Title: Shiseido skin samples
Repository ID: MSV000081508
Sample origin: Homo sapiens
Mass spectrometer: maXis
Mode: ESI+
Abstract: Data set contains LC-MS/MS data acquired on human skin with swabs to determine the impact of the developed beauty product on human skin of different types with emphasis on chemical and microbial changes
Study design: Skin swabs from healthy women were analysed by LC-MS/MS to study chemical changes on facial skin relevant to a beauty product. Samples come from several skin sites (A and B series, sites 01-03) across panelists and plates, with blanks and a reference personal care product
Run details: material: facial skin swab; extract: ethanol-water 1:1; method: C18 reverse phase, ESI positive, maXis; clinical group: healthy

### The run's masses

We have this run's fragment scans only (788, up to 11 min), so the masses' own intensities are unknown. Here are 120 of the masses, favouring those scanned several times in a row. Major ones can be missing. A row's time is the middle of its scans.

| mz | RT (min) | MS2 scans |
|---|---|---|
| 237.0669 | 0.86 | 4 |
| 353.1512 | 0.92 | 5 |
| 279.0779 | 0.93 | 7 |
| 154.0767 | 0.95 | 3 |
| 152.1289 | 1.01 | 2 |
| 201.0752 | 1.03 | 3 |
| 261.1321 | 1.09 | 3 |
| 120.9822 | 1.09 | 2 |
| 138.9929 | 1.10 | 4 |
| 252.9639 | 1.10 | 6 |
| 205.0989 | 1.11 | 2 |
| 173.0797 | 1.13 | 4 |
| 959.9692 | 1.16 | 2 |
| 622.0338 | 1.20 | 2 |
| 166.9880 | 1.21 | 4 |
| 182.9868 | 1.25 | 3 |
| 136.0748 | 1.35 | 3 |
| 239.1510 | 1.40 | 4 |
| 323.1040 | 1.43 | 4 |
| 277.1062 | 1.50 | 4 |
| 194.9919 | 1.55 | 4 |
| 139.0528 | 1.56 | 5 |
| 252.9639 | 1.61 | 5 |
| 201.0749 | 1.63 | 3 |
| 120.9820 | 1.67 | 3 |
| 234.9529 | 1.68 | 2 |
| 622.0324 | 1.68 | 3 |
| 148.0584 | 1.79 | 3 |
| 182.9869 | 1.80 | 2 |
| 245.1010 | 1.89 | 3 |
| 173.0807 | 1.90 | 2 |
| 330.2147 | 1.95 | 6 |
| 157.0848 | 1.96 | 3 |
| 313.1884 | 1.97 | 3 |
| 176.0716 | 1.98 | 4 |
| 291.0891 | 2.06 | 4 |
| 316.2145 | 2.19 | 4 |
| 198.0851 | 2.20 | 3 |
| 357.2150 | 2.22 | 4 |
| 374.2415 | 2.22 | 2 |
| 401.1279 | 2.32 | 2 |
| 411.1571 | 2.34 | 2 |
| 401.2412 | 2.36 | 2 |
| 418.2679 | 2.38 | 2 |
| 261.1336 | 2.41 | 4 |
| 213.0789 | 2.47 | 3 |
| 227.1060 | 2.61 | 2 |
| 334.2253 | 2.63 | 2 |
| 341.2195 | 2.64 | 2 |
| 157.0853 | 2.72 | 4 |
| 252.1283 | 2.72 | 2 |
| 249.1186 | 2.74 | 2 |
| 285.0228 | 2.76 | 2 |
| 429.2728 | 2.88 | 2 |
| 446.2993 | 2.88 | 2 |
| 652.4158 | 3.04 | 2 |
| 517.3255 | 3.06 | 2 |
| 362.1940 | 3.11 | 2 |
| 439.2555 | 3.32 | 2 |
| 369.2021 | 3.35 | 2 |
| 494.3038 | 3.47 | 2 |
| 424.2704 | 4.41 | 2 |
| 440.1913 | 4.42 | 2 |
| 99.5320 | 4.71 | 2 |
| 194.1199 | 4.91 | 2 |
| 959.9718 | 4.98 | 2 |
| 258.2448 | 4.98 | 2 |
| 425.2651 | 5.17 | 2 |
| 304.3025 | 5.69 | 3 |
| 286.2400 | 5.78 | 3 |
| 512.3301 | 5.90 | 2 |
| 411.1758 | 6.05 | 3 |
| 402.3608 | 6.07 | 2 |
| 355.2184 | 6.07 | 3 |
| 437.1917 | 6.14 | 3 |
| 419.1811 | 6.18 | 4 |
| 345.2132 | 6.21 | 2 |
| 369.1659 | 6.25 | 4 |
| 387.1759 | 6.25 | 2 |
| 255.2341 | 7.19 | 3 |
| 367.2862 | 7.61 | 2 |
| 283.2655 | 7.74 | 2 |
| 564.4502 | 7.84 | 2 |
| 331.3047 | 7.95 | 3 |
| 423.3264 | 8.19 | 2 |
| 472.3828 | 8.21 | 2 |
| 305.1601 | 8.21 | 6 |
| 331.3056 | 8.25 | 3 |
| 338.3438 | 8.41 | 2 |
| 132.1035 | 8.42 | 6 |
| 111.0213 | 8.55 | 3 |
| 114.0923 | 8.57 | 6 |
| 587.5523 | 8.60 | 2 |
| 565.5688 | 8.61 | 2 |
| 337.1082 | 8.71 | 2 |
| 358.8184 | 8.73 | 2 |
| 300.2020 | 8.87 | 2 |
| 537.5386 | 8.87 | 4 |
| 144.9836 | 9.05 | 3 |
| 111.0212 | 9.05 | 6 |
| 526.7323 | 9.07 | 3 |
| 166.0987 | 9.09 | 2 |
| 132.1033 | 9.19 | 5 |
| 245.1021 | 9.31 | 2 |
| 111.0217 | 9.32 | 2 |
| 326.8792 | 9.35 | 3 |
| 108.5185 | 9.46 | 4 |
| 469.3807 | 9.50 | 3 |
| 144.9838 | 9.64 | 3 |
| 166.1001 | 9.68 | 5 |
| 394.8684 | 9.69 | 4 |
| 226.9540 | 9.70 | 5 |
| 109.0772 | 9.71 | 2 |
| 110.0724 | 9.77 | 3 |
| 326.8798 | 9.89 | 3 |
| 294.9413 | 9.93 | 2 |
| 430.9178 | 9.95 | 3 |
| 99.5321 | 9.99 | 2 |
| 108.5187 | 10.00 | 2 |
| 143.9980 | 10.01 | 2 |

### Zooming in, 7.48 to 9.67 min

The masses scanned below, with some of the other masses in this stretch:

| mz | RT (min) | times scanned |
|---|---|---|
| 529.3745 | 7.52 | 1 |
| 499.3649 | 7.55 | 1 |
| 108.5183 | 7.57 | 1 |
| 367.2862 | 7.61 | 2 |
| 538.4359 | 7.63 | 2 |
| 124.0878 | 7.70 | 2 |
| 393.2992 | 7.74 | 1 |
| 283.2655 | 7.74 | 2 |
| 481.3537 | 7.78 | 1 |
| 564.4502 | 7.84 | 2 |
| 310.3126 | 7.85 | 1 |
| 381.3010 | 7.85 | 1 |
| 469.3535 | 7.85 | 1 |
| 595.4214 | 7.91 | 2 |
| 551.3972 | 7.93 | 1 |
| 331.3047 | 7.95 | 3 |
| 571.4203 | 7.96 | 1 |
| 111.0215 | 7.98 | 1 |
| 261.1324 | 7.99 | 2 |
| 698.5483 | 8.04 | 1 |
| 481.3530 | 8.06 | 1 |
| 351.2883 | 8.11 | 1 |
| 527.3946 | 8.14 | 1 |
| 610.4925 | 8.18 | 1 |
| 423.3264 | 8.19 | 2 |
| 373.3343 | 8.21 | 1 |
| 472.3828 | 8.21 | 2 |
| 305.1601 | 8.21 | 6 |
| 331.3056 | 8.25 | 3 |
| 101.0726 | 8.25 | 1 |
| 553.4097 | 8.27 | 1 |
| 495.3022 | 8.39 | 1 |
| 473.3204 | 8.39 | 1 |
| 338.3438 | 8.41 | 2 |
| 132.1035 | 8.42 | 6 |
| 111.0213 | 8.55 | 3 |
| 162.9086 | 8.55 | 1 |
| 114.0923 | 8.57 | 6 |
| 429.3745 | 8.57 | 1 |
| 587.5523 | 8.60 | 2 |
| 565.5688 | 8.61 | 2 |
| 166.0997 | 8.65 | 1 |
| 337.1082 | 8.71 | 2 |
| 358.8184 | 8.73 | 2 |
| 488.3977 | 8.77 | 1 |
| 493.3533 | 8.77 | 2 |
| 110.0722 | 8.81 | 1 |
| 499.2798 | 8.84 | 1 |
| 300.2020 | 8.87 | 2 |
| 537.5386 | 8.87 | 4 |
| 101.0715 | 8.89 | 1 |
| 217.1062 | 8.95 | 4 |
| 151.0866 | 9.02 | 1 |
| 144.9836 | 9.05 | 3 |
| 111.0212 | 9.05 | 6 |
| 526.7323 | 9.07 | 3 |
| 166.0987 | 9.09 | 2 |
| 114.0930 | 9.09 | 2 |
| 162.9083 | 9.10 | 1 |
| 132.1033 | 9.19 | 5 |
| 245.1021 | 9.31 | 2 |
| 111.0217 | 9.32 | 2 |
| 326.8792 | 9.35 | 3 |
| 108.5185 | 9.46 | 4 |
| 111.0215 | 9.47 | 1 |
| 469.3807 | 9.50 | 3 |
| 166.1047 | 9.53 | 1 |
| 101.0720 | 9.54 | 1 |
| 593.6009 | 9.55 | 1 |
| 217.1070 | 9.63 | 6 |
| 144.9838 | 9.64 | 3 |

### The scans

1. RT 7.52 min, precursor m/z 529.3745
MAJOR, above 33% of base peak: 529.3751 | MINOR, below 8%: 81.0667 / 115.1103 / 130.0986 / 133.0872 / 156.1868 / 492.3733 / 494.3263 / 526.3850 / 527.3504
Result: Composition C27H54NaO8+; not identified further. This ion alone may not settle the call.

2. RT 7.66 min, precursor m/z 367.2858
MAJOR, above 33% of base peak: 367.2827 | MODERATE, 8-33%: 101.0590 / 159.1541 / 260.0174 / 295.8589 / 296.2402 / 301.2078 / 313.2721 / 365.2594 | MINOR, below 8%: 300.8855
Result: Composition C20H40NaO4+; not identified further. This ion alone may not settle the call.

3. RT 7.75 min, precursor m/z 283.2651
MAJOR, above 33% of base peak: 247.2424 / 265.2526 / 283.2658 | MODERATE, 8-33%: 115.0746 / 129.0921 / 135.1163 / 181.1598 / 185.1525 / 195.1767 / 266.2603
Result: C18H35O2+; most likely C18H34O2 as [M+H]+. No structure assigned.
Peaks: 283.2658 = precursor; 265.2526 = C18H33O+ (loss of H2O); 247.2424 = C18H31+ (loss of 2 H2O); 195.1767 = C13H23O+ (loss of C5H12O); 185.1525 = C11H21O2+ (loss of C7H14); 181.1598 = C12H21O+; 135.1163 = C10H15+; 129.0921 = C7H13O2+; 115.0746 = C6H11O2+

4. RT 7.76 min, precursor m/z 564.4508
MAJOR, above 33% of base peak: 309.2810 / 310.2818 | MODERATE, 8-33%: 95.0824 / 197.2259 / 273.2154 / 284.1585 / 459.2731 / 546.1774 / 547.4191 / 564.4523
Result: Tentatively CCCCCCCCC=CCCCCCCCC(=O)OCCOCCOCCOCCOCCOCCO or a related isomer (C30H58O8, [M+NH4]+). Class: Fatty Acyls. A better scan would help confirm this.
Peaks: 564.4523 = precursor; 547.4191 = C30H59O8+ (loss of NH3); 309.2810 = C20H37O2+; 197.2259 = C14H29+

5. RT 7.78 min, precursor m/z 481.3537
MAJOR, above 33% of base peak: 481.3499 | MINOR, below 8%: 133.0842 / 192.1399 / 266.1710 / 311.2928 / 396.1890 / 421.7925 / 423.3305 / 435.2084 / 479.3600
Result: Tentative composition C26H50NaO6+. This ion alone may not settle the call.

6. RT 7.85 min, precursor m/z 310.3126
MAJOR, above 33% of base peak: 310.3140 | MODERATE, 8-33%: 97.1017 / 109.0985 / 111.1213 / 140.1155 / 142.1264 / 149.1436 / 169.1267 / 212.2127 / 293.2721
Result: Tentative composition C20H40NO+. A better scan would help confirm this.

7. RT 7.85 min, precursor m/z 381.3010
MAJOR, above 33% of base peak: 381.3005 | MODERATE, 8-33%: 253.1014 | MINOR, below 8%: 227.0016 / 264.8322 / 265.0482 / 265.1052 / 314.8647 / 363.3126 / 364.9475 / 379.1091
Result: Tentative composition C21H42NaO4+. This ion alone may not settle the call.

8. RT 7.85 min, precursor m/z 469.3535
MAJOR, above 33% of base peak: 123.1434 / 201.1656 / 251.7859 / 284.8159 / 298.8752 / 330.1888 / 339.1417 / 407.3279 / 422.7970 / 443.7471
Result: Tentative composition C31H47O3+. The selected precursor is its M+2 isotope peak.

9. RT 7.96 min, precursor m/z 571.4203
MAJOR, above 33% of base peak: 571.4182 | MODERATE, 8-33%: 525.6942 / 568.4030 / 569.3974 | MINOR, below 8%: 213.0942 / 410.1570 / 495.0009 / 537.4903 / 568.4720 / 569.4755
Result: Tentative composition C30H60NaO8+. This ion alone may not settle the call.

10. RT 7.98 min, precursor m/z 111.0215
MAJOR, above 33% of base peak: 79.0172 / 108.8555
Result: Tentative composition C2H8O3P+. A better scan would help confirm this.

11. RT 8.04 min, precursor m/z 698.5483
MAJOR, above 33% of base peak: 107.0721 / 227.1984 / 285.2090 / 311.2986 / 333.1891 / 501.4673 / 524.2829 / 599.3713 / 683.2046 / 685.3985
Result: Tentative composition C36H76NO11+. A better scan would help confirm this. Some main peaks are unassigned, so the spectrum may be mixed.

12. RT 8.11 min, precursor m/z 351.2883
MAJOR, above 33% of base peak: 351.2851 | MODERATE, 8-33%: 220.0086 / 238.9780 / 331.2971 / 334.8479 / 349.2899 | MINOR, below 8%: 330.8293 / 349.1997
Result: Composition C20H40NaO3+; not identified further. This ion alone may not settle the call.

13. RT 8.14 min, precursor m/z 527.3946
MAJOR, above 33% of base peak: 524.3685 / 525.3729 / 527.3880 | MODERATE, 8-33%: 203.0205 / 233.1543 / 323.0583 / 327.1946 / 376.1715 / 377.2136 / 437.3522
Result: Tentative composition C28H56NaO7+. This ion alone may not settle the call.

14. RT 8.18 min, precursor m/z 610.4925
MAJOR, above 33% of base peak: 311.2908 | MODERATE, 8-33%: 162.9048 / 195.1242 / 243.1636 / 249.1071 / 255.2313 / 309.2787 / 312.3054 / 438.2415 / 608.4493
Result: Composition C32H68NO9+; not identified further. This ion alone may not settle the call. Some main peaks are unassigned, so the spectrum may be mixed.

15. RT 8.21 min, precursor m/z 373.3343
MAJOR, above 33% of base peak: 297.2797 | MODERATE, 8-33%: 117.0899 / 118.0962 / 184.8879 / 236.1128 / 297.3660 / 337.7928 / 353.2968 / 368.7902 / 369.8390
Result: Tentative composition C22H45O4+. A better scan would help confirm this.

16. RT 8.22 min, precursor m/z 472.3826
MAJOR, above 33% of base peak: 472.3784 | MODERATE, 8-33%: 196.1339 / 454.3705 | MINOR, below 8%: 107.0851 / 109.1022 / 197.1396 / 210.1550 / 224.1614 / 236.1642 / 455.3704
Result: Tentative composition C30H50NO3+.
Peaks: 472.3784 = precursor; 454.3705 = C30H48NO2+ (loss of H2O); 236.1642 = C14H22NO2+; 196.1339 = C11H18NO2+; 109.1022 = C8H13+; 107.0851 = C8H11+

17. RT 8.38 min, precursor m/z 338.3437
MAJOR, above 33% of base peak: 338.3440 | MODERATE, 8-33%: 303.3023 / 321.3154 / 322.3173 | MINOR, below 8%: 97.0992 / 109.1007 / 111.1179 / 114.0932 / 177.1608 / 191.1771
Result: Probably FA 22:1 amide, C22H43NO, as [M+H]+.
Peaks: 338.3440 = precursor; 321.3154 = C22H41O+ (loss of NH3); 303.3023 = C22H39+ (loss of H2O + NH3); 114.0932 = C6H12NO+; 111.1179 = C8H15+; 109.1007 = C8H13+

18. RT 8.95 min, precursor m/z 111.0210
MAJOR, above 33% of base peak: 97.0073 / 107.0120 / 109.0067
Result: Tentative composition C2H8O3P+. A better scan would help confirm this.

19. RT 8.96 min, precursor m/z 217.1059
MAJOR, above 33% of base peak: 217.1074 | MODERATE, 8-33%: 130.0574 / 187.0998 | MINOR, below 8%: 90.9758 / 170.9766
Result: Likely inorganic or metal-containing ion. A better scan would help confirm this.

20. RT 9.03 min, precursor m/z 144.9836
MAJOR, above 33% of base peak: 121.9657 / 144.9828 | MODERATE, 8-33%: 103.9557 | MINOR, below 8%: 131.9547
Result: Tentative composition C5H2N2NaS+. A better scan would help confirm this. Some main peaks are unassigned, so the spectrum may be mixed.

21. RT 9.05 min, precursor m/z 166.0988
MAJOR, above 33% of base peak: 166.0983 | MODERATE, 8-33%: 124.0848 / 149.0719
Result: C8H12N3O+; most likely C8H11N3O as [M+H]+. No structure assigned. A better scan would help confirm this.
Peaks: 166.0983 = precursor; 149.0719 = C8H9N2O+ (loss of NH3)

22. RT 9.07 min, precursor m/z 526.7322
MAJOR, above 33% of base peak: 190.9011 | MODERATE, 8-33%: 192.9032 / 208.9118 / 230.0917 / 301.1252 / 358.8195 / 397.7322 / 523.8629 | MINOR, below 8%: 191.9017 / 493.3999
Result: Likely inorganic or metal-containing ion. A better scan would help confirm this.

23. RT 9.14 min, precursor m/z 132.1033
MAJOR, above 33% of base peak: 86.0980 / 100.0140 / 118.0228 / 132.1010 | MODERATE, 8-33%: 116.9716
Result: Composition C6H14NO2+; not identified further. A better scan would help confirm this.

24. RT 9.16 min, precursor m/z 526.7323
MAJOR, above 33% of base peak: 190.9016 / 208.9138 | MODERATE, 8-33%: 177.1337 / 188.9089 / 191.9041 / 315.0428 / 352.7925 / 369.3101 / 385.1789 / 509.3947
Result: Likely inorganic or metal-containing ion. A better scan would help confirm this.

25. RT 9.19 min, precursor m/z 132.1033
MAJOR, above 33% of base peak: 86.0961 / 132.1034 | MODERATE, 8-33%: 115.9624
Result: Tentatively Leucine, CC(C)CC(N)C(=O)O or a related isomer (C6H13NO2, [M+H]+). Class: Carboxylic acids and derivatives. A better scan would help confirm this.
Peaks: 132.1034 = precursor; 86.0961 = C5H12N+ (loss of CH2O2)

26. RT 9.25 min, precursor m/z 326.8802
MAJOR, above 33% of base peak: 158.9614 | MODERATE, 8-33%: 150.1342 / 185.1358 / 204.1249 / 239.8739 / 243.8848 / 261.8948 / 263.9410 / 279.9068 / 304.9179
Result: Likely inorganic or metal-containing ion. A better scan would help confirm this.

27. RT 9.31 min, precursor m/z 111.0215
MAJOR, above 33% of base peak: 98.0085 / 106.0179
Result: Tentative composition C2H8O3P+. A better scan would help confirm this.

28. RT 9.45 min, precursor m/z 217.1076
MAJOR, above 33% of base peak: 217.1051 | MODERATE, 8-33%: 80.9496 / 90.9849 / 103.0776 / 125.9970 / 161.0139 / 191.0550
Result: Likely inorganic or metal-containing ion. A better scan would help confirm this.

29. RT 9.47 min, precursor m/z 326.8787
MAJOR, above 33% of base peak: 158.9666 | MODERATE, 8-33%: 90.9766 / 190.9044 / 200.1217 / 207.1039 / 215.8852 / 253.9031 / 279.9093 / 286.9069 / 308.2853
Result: Likely inorganic or metal-containing ion. A better scan would help confirm this.

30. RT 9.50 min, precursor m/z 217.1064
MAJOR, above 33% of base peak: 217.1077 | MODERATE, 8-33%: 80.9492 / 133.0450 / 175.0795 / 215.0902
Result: Likely inorganic or metal-containing ion. A better scan would help confirm this.

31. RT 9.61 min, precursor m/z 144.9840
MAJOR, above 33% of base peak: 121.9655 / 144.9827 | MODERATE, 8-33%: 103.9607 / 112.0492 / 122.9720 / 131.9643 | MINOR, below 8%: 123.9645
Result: Tentative composition C5H2N2NaS+. A better scan would help confirm this. Some main peaks are unassigned, so the spectrum may be mixed.

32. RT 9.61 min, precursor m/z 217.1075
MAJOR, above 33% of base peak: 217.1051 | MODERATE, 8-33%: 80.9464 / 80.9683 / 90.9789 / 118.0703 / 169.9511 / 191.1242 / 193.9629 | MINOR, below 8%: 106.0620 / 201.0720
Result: Likely inorganic or metal-containing ion. A better scan would help confirm this.

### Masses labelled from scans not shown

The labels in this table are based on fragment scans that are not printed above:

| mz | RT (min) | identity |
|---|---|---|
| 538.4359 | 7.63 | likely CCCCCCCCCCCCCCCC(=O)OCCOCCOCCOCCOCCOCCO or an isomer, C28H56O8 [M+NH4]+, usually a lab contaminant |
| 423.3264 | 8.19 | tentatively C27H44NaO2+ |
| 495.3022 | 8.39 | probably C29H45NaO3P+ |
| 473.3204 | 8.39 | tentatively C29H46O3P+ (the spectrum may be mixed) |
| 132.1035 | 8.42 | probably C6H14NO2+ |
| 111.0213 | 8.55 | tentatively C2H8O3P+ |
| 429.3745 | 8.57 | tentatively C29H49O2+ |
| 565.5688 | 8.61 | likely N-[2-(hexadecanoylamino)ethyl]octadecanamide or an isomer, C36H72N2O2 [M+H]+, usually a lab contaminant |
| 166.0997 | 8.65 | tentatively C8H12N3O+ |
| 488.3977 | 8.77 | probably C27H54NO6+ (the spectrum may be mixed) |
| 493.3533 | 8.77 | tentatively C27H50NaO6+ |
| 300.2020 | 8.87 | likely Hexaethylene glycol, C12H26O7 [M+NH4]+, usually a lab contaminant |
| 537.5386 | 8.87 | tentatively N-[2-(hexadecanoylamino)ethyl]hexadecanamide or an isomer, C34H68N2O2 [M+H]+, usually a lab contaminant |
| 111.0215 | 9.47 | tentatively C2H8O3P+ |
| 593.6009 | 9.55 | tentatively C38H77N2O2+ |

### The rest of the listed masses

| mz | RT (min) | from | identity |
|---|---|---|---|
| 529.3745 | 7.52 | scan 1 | probably C27H54NaO8+ |
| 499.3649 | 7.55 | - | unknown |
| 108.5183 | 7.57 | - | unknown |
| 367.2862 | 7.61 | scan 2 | probably C20H40NaO4+ |
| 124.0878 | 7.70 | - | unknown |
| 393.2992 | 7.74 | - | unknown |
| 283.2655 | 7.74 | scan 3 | probably C18H34O2 [M+H]+ |
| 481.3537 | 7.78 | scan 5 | tentatively C26H50NaO6+ |
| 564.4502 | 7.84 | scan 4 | tentatively CCCCCCCCC=CCCCCCCCC(=O)OCCOCCOCCOCCOCCOCCO or an isomer, C30H58O8 [M+NH4]+, usually a lab contaminant |
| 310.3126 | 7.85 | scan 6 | tentatively C20H40NO+ |
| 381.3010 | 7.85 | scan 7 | tentatively C21H42NaO4+ |
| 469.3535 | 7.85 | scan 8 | perhaps an isotope peak of C31H47O3+ |
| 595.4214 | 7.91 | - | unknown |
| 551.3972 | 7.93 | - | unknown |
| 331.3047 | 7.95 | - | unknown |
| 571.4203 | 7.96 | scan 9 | tentatively C30H60NaO8+ |
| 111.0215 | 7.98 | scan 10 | tentatively C2H8O3P+ |
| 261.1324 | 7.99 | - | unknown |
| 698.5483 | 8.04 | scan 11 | tentatively C36H76NO11+ (the spectrum may be mixed) |
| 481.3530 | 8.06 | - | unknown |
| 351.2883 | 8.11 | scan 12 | probably C20H40NaO3+ |
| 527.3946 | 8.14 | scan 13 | tentatively C28H56NaO7+ |
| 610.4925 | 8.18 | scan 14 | probably C32H68NO9+ (the spectrum may be mixed) |
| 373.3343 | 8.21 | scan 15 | tentatively C22H45O4+ |
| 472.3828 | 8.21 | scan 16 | tentatively C30H50NO3+ |
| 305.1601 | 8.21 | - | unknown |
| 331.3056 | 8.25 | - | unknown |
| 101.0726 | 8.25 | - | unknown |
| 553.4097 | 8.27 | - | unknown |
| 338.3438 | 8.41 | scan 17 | likely FA 22:1 amide, C22H43NO [M+H]+, usually a lab contaminant |
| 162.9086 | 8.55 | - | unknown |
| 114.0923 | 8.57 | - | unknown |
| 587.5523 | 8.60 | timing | probably [M+Na]+ of the molecule that gives 565.5688 (likely N-[2-(hexadecanoylamino)ethyl]octadecanamide or an isomer), usually a lab contaminant |
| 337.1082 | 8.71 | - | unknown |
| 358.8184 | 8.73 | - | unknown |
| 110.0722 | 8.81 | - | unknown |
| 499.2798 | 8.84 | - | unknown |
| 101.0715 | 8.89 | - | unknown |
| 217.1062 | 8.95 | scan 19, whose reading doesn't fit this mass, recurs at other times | unknown (perhaps background, or a peak's tail) |
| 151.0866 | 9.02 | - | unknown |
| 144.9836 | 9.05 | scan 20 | tentatively C5H2N2NaS+ (the spectrum may be mixed) |
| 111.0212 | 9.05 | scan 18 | tentatively C2H8O3P+ |
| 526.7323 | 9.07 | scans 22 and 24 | probably an inorganic or metal-containing ion |
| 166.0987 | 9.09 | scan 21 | probably C8H11N3O [M+H]+ |
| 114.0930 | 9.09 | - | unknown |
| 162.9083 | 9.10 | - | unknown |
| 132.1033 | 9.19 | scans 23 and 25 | tentatively Leucine or an isomer, C6H13NO2 [M+H]+ |
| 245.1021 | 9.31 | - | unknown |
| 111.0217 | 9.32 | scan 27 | tentatively C2H8O3P+ |
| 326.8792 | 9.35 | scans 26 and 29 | probably an inorganic or metal-containing ion |
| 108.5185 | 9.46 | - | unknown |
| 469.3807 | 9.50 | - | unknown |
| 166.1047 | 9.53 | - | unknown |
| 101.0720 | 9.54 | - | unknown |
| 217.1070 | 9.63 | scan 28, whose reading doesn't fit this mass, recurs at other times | unknown (perhaps background, or a peak's tail) |
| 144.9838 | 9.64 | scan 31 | tentatively C5H2N2NaS+ (the spectrum may be mixed) |

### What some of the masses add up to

- At 8.61 min, 2 masses probably come from one molecule, likely N-[2-(hexadecanoylamino)ethyl]octadecanamide or an isomer (C36H72N2O2), usually a lab contaminant: 565.5688 [M+H]+ and 587.5523 [M+Na]+.